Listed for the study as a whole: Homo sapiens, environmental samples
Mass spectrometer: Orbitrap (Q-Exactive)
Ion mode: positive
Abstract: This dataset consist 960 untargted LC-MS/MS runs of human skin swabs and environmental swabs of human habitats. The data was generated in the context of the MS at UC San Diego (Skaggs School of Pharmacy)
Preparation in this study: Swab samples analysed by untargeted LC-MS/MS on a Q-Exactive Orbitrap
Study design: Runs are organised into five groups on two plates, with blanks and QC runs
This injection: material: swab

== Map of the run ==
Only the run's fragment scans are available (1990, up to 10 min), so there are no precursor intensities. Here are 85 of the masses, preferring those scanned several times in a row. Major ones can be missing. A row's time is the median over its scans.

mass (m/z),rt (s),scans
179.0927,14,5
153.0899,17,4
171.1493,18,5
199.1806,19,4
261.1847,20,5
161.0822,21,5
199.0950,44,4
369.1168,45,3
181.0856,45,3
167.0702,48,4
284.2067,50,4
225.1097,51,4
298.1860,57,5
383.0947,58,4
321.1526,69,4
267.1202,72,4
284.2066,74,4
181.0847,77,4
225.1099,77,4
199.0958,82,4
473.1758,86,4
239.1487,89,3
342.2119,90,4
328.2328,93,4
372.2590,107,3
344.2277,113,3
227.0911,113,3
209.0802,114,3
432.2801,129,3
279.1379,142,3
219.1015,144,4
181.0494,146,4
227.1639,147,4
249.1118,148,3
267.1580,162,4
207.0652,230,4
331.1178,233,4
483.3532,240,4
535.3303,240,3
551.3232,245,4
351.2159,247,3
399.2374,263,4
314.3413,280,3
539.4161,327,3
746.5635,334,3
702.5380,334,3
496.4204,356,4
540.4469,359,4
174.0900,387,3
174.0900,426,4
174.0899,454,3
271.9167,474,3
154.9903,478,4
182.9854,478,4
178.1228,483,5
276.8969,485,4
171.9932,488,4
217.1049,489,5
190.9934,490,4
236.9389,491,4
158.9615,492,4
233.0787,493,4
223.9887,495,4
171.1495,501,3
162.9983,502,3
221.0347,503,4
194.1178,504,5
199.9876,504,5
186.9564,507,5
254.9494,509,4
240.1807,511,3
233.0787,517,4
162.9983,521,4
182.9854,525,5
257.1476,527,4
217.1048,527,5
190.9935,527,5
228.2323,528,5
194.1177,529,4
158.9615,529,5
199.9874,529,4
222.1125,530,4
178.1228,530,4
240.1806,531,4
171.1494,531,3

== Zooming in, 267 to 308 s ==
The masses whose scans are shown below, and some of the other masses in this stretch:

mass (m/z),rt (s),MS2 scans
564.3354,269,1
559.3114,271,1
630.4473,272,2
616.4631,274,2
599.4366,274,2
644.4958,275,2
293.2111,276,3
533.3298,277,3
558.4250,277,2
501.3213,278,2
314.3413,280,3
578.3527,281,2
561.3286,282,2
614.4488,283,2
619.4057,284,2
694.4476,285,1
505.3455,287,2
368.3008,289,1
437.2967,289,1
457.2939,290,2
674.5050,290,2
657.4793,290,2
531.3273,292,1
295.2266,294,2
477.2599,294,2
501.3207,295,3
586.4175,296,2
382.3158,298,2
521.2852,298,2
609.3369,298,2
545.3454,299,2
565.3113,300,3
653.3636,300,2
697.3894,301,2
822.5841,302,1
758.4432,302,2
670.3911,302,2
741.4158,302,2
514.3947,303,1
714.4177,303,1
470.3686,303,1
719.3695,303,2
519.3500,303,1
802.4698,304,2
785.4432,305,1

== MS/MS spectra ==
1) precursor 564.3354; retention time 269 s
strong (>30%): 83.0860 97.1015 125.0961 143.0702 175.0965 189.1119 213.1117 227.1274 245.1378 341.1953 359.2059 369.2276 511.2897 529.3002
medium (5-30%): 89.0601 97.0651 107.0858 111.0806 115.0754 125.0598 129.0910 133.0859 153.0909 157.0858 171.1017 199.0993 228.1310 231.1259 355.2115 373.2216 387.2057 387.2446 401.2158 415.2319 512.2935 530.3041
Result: The ion is C27H50NO11+.
Peak assignments: 529.3002 C27H45O10+ (H2O + NH3 lost); 511.2897 C27H43O9+ (2 H2O + NH3 lost); 415.2319 C21H35O8+; 401.2158 C20H33O8+; 373.2216 C19H33O7+; 369.2276 C20H33O6+; 359.2059 C18H31O7+; 355.2115 C19H31O6+; 341.1953 C18H29O6+; 245.1378 C12H21O5+; 231.1259 C14H17NO2+•; 227.1274 C12H19O4+; 213.1117 C11H17O4+; 199.0993 C13H13NO+•; 189.1119 C9H17O4+; 175.0965 C8H15O4+; 171.1017 C9H15O3+; 157.0858 C8H13O3+; 153.0909 C9H13O2+; 143.0702 C7H11O3+; 129.0910 C7H13O2+; 125.0961 C8H13O+; 125.0598 C7H9O2+; 115.0754 C6H11O2+; 111.0806 C7H11O+; 107.0858 C8H11+; 97.1015 C7H13+; 97.0651 C6H9O+; 89.0601 C4H9O2+; 83.0860 C6H11+

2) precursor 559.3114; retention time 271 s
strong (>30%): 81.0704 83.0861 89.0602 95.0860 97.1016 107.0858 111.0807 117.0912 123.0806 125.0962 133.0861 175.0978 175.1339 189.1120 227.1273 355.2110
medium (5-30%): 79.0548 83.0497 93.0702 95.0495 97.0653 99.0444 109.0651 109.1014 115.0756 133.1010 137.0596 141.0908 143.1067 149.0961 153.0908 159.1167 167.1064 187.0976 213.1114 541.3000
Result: Formula C28H46O11 ([M+H]+), rings plus double bonds: 6. No structure assigned.
Peak assignments: 541.3000 C28H45O10+ (H2O lost); 355.2110 C19H31O6+; 227.1273 C12H19O4+; 213.1114 C11H17O4+; 189.1120 C9H17O4+; 167.1064 C10H15O2+; 159.1167 C12H15+; 153.0908 C9H13O2+; 149.0961 C10H13O+; 143.1067 C8H15O2+; 141.0908 C8H13O2+; 137.0596 C8H9O2+; 125.0962 C8H13O+; 123.0806 C8H11O+; 117.0912 C6H13O2+; 115.0756 C6H11O2+; 111.0807 C7H11O+; 109.1014 C8H13+; 109.0651 C7H9O+; 107.0858 C8H11+; 99.0444 C5H7O2+; 97.1016 C7H13+; 97.0653 C6H9O+; 95.0860 C7H11+; 95.0495 C6H7O+; 93.0702 C7H9+; 89.0602 C4H9O2+; 83.0861 C6H11+; 83.0497 C5H7O+; 81.0704 C6H9+; 79.0548 C6H7+

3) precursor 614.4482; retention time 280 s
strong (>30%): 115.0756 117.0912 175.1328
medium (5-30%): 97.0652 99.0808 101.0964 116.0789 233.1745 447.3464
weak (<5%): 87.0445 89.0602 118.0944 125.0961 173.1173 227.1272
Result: Likely formula C30H60O11 ([M+NH4]+, ion C30H64NO11+).
Peak assignments: 233.1745 C12H25O4+; 227.1272 C12H19O4+; 175.1328 C9H19O3+; 173.1173 C9H17O3+; 125.0961 C8H13O+; 117.0912 C6H13O2+; 115.0756 C6H11O2+; 101.0964 C6H13O+; 99.0808 C6H11O+; 97.0652 C6H9O+; 89.0602 C4H9O2+; 87.0445 C4H7O2+
Ranked candidates for C30H60O11 [M+NH4]+: CC(O)COC(C)COC(C)COC(C)COC(C)COC(C)COC(C)COC(C)COC(C)COCC1CO1 (in silico): 0.14; CC(CO)OCC(C)OCC(C)OCC(C)OCC(C)OCC(C)OCC(C)OCC(C)OCC(C)OCC1CO1 (in silico): 0.03; not listed: 0.83

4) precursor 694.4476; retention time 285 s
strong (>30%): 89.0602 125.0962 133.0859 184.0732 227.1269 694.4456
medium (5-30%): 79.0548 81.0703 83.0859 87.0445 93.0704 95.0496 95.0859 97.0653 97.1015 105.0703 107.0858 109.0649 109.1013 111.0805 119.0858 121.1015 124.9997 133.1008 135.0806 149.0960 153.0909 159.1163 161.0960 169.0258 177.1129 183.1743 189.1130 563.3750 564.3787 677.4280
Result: phosphatidylcholine; PC 30:6; C38H64NO8P; [M+H]+. Only the total of carbons and double bonds is known.
Peak assignments: 694.4456 C38H65NO8P+ precursor; 563.3750 C36H51O5+; 227.1269 C12H19O4+; 189.1130 C9H17O4+; 184.0732 C5H15NO4P+; 183.1743 C12H23O+; 169.0258 C4H10O5P+; 161.0960 C11H13O+; 159.1163 C12H15+; 153.0909 C9H13O2+; 149.0960 C10H13O+; 135.0806 C9H11O+; 125.0962 C8H13O+; 124.9997 C2H6O4P+; 121.1015 C9H13+; 119.0858 C9H11+; 111.0805 C7H11O+; 109.1013 C8H13+; 109.0649 C7H9O+; 107.0858 C8H11+; 105.0703 C8H9+; 97.1015 C7H13+; 97.0653 C6H9O+; 95.0859 C7H11+; 95.0496 C6H7O+; 93.0704 C7H9+; 87.0445 C4H7O2+; 83.0859 C6H11+; 81.0703 C6H9+; 79.0548 C6H7+

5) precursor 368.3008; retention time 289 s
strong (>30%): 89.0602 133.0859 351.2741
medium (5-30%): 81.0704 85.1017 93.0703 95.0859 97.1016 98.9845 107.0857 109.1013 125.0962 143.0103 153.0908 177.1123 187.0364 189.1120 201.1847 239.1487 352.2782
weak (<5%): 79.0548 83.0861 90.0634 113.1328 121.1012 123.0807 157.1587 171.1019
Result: Likely formula C18H38O6 ([M+NH4]+, ion C18H42NO6+).
Peak assignments: 351.2741 C18H39O6+ (NH3 lost); 239.1487 C10H23O6+; 201.1847 C12H25O2+; 189.1120 C9H17O4+; 171.1019 C9H15O3+; 157.1587 C10H21O+; 153.0908 C9H13O2+; 125.0962 C8H13O+; 123.0807 C8H11O+; 121.1012 C9H13+; 113.1328 C8H17+; 109.1013 C8H13+; 107.0857 C8H11+; 97.1016 C7H13+; 95.0859 C7H11+; 93.0703 C7H9+; 89.0602 C4H9O2+; 85.1017 C6H13+; 83.0861 C6H11+; 81.0704 C6H9+; 79.0548 C6H7+
Ranked candidates for C18H38O6 [M+NH4]+: 3,6,9,12,15-Pentaoxatricosan-1-ol, CCCCCCCCOCCOCCOCCOCCOCCO: 0.36; not listed: 0.64

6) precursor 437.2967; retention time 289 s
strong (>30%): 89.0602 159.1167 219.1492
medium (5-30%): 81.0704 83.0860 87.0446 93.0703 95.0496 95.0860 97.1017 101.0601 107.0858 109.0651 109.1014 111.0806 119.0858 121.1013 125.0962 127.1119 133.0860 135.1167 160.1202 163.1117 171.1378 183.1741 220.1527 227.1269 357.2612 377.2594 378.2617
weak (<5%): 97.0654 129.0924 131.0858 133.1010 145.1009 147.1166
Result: Low-mass fragments fit 163.1117 C11H15O+, 159.1167 C12H15+, 135.1167 C10H15+, 127.1119 C8H15O+, 125.0962 C8H13O+, 121.1013 C9H13+, 119.0858 C9H11+, 111.0806 C7H11O+, 109.1014 C8H13+, 109.0651 C7H9O+, 107.0858 C8H11+, 101.0601 C5H9O2+, 97.1017 C7H13+, 95.0860 C7H11+, 95.0496 C6H7O+, 93.0703 C7H9+, 89.0602 C4H9O2+, 87.0446 C4H7O2+, 83.0860 C6H11+, 81.0704 C6H9+. Often a marker: 89.0602 (polyethylene glycol unit); isomers are possible. Formula: undetermined. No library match.

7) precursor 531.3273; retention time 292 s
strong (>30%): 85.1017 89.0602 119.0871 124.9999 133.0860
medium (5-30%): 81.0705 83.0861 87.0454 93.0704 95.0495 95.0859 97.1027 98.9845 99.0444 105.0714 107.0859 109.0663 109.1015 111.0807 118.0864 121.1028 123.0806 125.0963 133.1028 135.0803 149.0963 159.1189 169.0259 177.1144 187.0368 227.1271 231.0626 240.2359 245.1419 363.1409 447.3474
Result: Low-mass fragments fit 149.0963 C10H13O+, 135.0803 C9H11O+, 125.0963 C8H13O+, 123.0806 C8H11O+, 118.0864 C5H12NO2+, 111.0807 C7H11O+, 109.1015 C8H13+, 107.0859 C8H11+, 99.0444 C5H7O2+, 95.0859 C7H11+, 95.0495 C6H7O+, 93.0704 C7H9+, 89.0602 C4H9O2+, 85.1017 C6H13+, 83.0861 C6H11+, 81.0705 C6H9+. Often a marker: 89.0602 (polyethylene glycol unit); isomers are possible. Formula: undetermined. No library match.

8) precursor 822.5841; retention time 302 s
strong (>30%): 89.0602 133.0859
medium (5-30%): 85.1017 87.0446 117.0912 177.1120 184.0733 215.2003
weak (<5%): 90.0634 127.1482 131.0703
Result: Low-mass fragments fit 117.0912 C6H13O2+, 89.0602 C4H9O2+, 87.0446 C4H7O2+, 85.1017 C6H13+. Often a marker: 89.0602 (polyethylene glycol unit); isomers are possible. Formula: undetermined. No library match.

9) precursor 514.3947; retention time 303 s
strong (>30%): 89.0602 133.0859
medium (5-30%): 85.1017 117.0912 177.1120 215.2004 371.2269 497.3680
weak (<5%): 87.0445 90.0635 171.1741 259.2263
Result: [M+NH4]+ of C25H52O9; best candidate, uncertain: CCCCCCCCCOCCOCCOCCOCCOCCOCCOCCOCCO. Likely class: Organooxygen compounds.
Peak assignments: 497.3680 C25H53O9+ (NH3 lost); 371.2269 C16H35O9+; 259.2263 C15H31O3+; 215.2004 C13H27O2+; 171.1741 C11H23O+; 117.0912 C6H13O2+; 89.0602 C4H9O2+; 87.0445 C4H7O2+; 85.1017 C6H13+
Ranked candidates for C25H52O9 [M+NH4]+: CCCCCCCCCOCCOCCOCCOCCOCCOCCOCCOCCO: 0.65; not listed: 0.35

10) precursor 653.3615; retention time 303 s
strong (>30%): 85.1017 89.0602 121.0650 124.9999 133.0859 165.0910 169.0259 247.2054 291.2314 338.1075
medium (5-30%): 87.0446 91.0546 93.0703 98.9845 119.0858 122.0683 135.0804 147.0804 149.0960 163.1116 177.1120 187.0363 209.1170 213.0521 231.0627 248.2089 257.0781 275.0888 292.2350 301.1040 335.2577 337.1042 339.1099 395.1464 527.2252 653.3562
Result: Low-mass fragments fit 149.0960 C10H13O+, 135.0804 C9H11O+, 121.0650 C8H9O+, 119.0858 C9H11+, 93.0703 C7H9+, 91.0546 C7H7+, 89.0602 C4H9O2+, 87.0446 C4H7O2+, 85.1017 C6H13+. Often a marker: 89.0602 (polyethylene glycol unit); isomers are possible. Formula: undetermined. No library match.

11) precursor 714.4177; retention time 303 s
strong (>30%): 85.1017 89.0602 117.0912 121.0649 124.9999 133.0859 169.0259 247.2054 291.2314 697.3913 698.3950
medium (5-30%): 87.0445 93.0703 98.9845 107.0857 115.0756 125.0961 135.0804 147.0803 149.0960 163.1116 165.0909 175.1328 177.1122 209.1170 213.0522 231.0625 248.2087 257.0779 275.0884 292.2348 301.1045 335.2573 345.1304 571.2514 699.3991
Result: Tentative composition C33H65NO13P+.
Peak assignments: 697.3913 C33H62O13P+ (NH3 lost); 571.2514 C24H44O13P+; 345.1304 C12H26O9P+; 335.2573 C21H35O3+; 301.1045 C10H22O8P+; 291.2314 C19H31O2+; 275.0884 C8H20O8P+; 257.0779 C8H18O7P+; 247.2054 C17H27O+; 231.0625 C6H16O7P+; 213.0522 C6H14O6P+; 209.1170 C12H17O3+; 175.1328 C9H19O3+; 169.0259 C4H10O5P+; 165.0909 C10H13O2+; 163.1116 C11H15O+; 149.0960 C10H13O+; 147.0803 C10H11O+; 135.0804 C9H11O+; 125.0961 C8H13O+; 124.9999 C2H6O4P+; 121.0649 C8H9O+; 117.0912 C6H13O2+; 115.0756 C6H11O2+; 107.0857 C8H11+; 98.9845 H4O4P+; 93.0703 C7H9+; 89.0602 C4H9O2+; 87.0445 C4H7O2+; 85.1017 C6H13+
Ranked candidates for C33H61O13P [M+NH4]+: CCCCCCCCCc1ccc(OCCOCCOCCOCCOCCOCCOCCOCCOCCOP(=O)(O)O)cc1: 0.30; CCCCCCCCCc1ccccc1OCCOCCOCCOCCOCCOCCOCCOCCOCCOP(=O)(O)O: 0.07; not listed: 0.63

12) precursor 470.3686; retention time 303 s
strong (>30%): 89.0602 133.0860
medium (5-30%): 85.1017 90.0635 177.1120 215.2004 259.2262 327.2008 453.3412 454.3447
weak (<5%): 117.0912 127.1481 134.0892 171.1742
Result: [M+NH4]+ of C23H48O8; best candidate, uncertain: CCCCCCCCCOCCOCCOCCOCCOCCOCCOCCO.
Peak assignments: 453.3412 C23H49O8+ (NH3 lost); 327.2008 C14H31O8+; 215.2004 C13H27O2+; 171.1742 C11H23O+; 127.1481 C9H19+; 117.0912 C6H13O2+; 89.0602 C4H9O2+; 85.1017 C6H13+
Ranked candidates for C23H48O8 [M+NH4]+: CCCCCCCCCOCCOCCOCCOCCOCCOCCOCCO: 0.62; not listed: 0.38

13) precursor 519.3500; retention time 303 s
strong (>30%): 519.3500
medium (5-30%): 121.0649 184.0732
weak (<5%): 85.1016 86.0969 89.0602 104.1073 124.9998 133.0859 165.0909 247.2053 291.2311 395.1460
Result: Elutes with scan 9, and together they fit one molecule, C25H52O9, as [M+NH4]+ there and [M+Na]+ here. Without that clue: Low-mass fragments fit 121.0649 C8H9O+, 89.0602 C4H9O2+, 86.0969 C5H12N+, 85.1016 C6H13+. Formula: undetermined. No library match.

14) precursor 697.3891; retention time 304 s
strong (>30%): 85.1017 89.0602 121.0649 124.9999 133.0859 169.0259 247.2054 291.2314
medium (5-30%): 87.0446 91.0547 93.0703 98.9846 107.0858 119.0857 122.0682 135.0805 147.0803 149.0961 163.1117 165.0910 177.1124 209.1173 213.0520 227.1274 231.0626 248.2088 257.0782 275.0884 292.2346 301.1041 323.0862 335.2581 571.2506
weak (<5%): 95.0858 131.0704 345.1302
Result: Low-mass fragments fit 163.1117 C11H15O+, 149.0961 C10H13O+, 135.0805 C9H11O+, 121.0649 C8H9O+, 119.0857 C9H11+, 107.0858 C8H11+, 93.0703 C7H9+, 91.0547 C7H7+, 89.0602 C4H9O2+, 87.0446 C4H7O2+, 85.1017 C6H13+. Often a marker: 89.0602 (polyethylene glycol unit); isomers are possible. Formula: undetermined. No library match.

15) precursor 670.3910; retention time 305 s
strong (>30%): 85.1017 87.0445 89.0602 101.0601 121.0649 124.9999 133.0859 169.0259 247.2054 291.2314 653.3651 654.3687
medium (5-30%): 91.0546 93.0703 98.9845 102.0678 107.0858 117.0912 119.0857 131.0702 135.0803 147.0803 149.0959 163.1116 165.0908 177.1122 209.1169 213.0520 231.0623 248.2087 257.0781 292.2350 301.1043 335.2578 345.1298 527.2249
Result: Tentative composition C31H61NO12P+.
Peak assignments: 653.3651 C31H58O12P+ (NH3 lost); 527.2249 C22H40O12P+; 345.1298 C12H26O9P+; 335.2578 C21H35O3+; 301.1043 C10H22O8P+; 291.2314 C19H31O2+; 257.0781 C8H18O7P+; 247.2054 C17H27O+; 231.0623 C6H16O7P+; 213.0520 C6H14O6P+; 209.1169 C12H17O3+; 169.0259 C4H10O5P+; 165.0908 C10H13O2+; 163.1116 C11H15O+; 149.0959 C10H13O+; 147.0803 C10H11O+; 135.0803 C9H11O+; 131.0702 C6H11O3+; 124.9999 C2H6O4P+; 121.0649 C8H9O+; 119.0857 C9H11+; 117.0912 C6H13O2+; 107.0858 C8H11+; 101.0601 C5H9O2+; 98.9845 H4O4P+; 93.0703 C7H9+; 91.0546 C7H7+; 89.0602 C4H9O2+; 87.0445 C4H7O2+; 85.1017 C6H13+
Ranked candidates for C31H57O12P [M+NH4]+: CCCCCCCCCc1ccc(OCCOCCOCCOCCOCCOCCOCCOCCOP(=O)(O)O)cc1: 0.47; not listed: 0.53

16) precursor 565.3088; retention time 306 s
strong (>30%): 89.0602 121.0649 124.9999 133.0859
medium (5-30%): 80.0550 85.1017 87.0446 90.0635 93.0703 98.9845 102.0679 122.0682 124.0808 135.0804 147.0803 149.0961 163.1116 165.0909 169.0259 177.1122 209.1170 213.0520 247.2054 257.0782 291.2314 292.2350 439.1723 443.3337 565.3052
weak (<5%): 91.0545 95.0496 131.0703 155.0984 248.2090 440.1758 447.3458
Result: Low-mass fragments fit 163.1116 C11H15O+, 149.0961 C10H13O+, 135.0804 C9H11O+, 121.0649 C8H9O+, 93.0703 C7H9+, 89.0602 C4H9O2+, 87.0446 C4H7O2+, 85.1017 C6H13+. Often a marker: 89.0602 (polyethylene glycol unit); isomers are possible. Formula: undetermined. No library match.

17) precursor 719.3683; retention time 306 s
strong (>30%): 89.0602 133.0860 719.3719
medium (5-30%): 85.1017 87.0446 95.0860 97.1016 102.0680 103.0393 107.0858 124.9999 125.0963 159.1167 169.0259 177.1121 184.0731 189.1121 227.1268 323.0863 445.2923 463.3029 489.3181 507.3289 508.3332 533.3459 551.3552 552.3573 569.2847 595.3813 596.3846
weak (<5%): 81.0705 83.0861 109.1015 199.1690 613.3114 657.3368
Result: Low-mass fragments fit 159.1167 C12H15+, 125.0963 C8H13O+, 109.1015 C8H13+, 107.0858 C8H11+, 103.0393 C4H7O3+, 97.1016 C7H13+, 95.0860 C7H11+, 89.0602 C4H9O2+, 87.0446 C4H7O2+, 85.1017 C6H13+, 83.0861 C6H11+, 81.0705 C6H9+. Often a marker: 89.0602 (polyethylene glycol unit); isomers are possible. Formula: undetermined. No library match.

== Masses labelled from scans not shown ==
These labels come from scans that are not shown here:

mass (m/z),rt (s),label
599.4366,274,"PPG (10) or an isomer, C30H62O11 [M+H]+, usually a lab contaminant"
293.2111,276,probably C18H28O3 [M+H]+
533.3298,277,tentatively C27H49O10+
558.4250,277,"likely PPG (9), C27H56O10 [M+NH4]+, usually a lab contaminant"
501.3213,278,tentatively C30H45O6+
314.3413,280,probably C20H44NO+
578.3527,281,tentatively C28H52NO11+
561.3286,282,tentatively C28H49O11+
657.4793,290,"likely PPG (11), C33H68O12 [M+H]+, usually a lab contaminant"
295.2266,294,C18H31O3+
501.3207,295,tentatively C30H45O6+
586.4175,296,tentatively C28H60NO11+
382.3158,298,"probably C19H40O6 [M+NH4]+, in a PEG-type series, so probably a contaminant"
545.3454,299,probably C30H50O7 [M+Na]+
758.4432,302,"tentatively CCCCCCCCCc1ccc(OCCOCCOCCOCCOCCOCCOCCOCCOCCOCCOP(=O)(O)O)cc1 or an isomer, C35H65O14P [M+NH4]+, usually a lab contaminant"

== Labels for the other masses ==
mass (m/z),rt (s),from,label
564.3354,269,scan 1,C27H50NO11+
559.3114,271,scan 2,probably C28H46O11 [M+H]+
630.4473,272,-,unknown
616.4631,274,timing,"probably [M+NH4]+ of the molecule that gives 599.4366 (PPG (10) or an isomer), usually a lab contaminant"
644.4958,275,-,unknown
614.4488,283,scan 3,probably C30H60O11 [M+NH4]+
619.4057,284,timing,probably [M+Na]+ of the molecule that gives 614.4488 (C30H60O11)
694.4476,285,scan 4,"PC 30:6, C38H64NO8P [M+H]+"
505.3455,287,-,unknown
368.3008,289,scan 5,probably C18H38O6 [M+NH4]+
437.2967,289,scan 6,unknown
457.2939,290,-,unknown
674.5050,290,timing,"probably [M+NH4]+ of the molecule that gives 657.4793 (likely PPG (11)), usually a lab contaminant"
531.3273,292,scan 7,unknown
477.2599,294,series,"likely a PEG-type polymer or detergent, one of a series with steps of C2H4O"
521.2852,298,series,"likely a PEG-type polymer or detergent, one of a series with steps of C2H4O"
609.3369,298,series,"likely a PEG-type polymer or detergent, one of a series with steps of C2H4O"
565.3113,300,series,"likely a PEG-type polymer or detergent, one of a series with steps of C2H4O"
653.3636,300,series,"likely a PEG-type polymer or detergent, one of a series with steps of C2H4O"
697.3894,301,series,"likely a PEG-type polymer or detergent, one of a series with steps of C2H4O"
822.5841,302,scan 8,unknown
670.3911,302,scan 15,"tentatively C31H61NO12P+, in a PEG-type series, so probably a contaminant"
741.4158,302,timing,"probably [M+H]+ of the molecule that gives 758.4432 (C35H65O14P), usually a lab contaminant"
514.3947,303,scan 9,"tentatively CCCCCCCCCOCCOCCOCCOCCOCCOCCOCCOCCO, C25H52O9 [M+NH4]+, usually a lab contaminant"
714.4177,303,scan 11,"tentatively C33H65NO13P+, in a PEG-type series, so probably a contaminant"
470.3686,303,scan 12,"tentatively CCCCCCCCCOCCOCCOCCOCCOCCOCCOCCO, C23H48O8 [M+NH4]+, usually a lab contaminant"
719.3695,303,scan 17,unknown
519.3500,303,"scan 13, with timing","probably [M+Na]+ of the molecule that gives 514.3947 (tentatively CCCCCCCCCOCCOCCOCCOCCOCCOCCOCCOCCO), usually a lab contaminant"
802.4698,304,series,"likely a PEG-type polymer or detergent, one of a series with steps of C2H4O"
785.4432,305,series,"likely a PEG-type polymer or detergent, one of a series with steps of C2H4O"

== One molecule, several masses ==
- At 274 s, 2 masses probably come from one molecule, PPG (10) or an isomer (C30H62O11), usually a lab contaminant: 599.4366 [M+H]+ and 616.4631 [M+NH4]+.
- At 283 s, 2 masses probably come from one molecule, C30H60O11: 614.4488 [M+NH4]+ and 619.4057 [M+Na]+.
- At 290 s, 2 masses probably come from one molecule, likely PPG (11) (C33H68O12), usually a lab contaminant: 657.4793 [M+H]+ and 674.5050 [M+NH4]+.
- At 302 s, 2 masses probably come from one molecule, tentatively CCCCCCCCCc1ccc(OCCOCCOCCOCCOCCOCCOCCOCCOCCOCCOP(=O)(O)O)cc1 or an isomer (C35H65O14P), usually a lab contaminant: 758.4432 [M+NH4]+ and 741.4158 [M+H]+.
- At 303 s, 2 masses probably come from one molecule, tentatively CCCCCCCCCOCCOCCOCCOCCOCCOCCOCCOCCO (C25H52O9), usually a lab contaminant: 514.3947 [M+NH4]+ and 519.3500 [M+Na]+.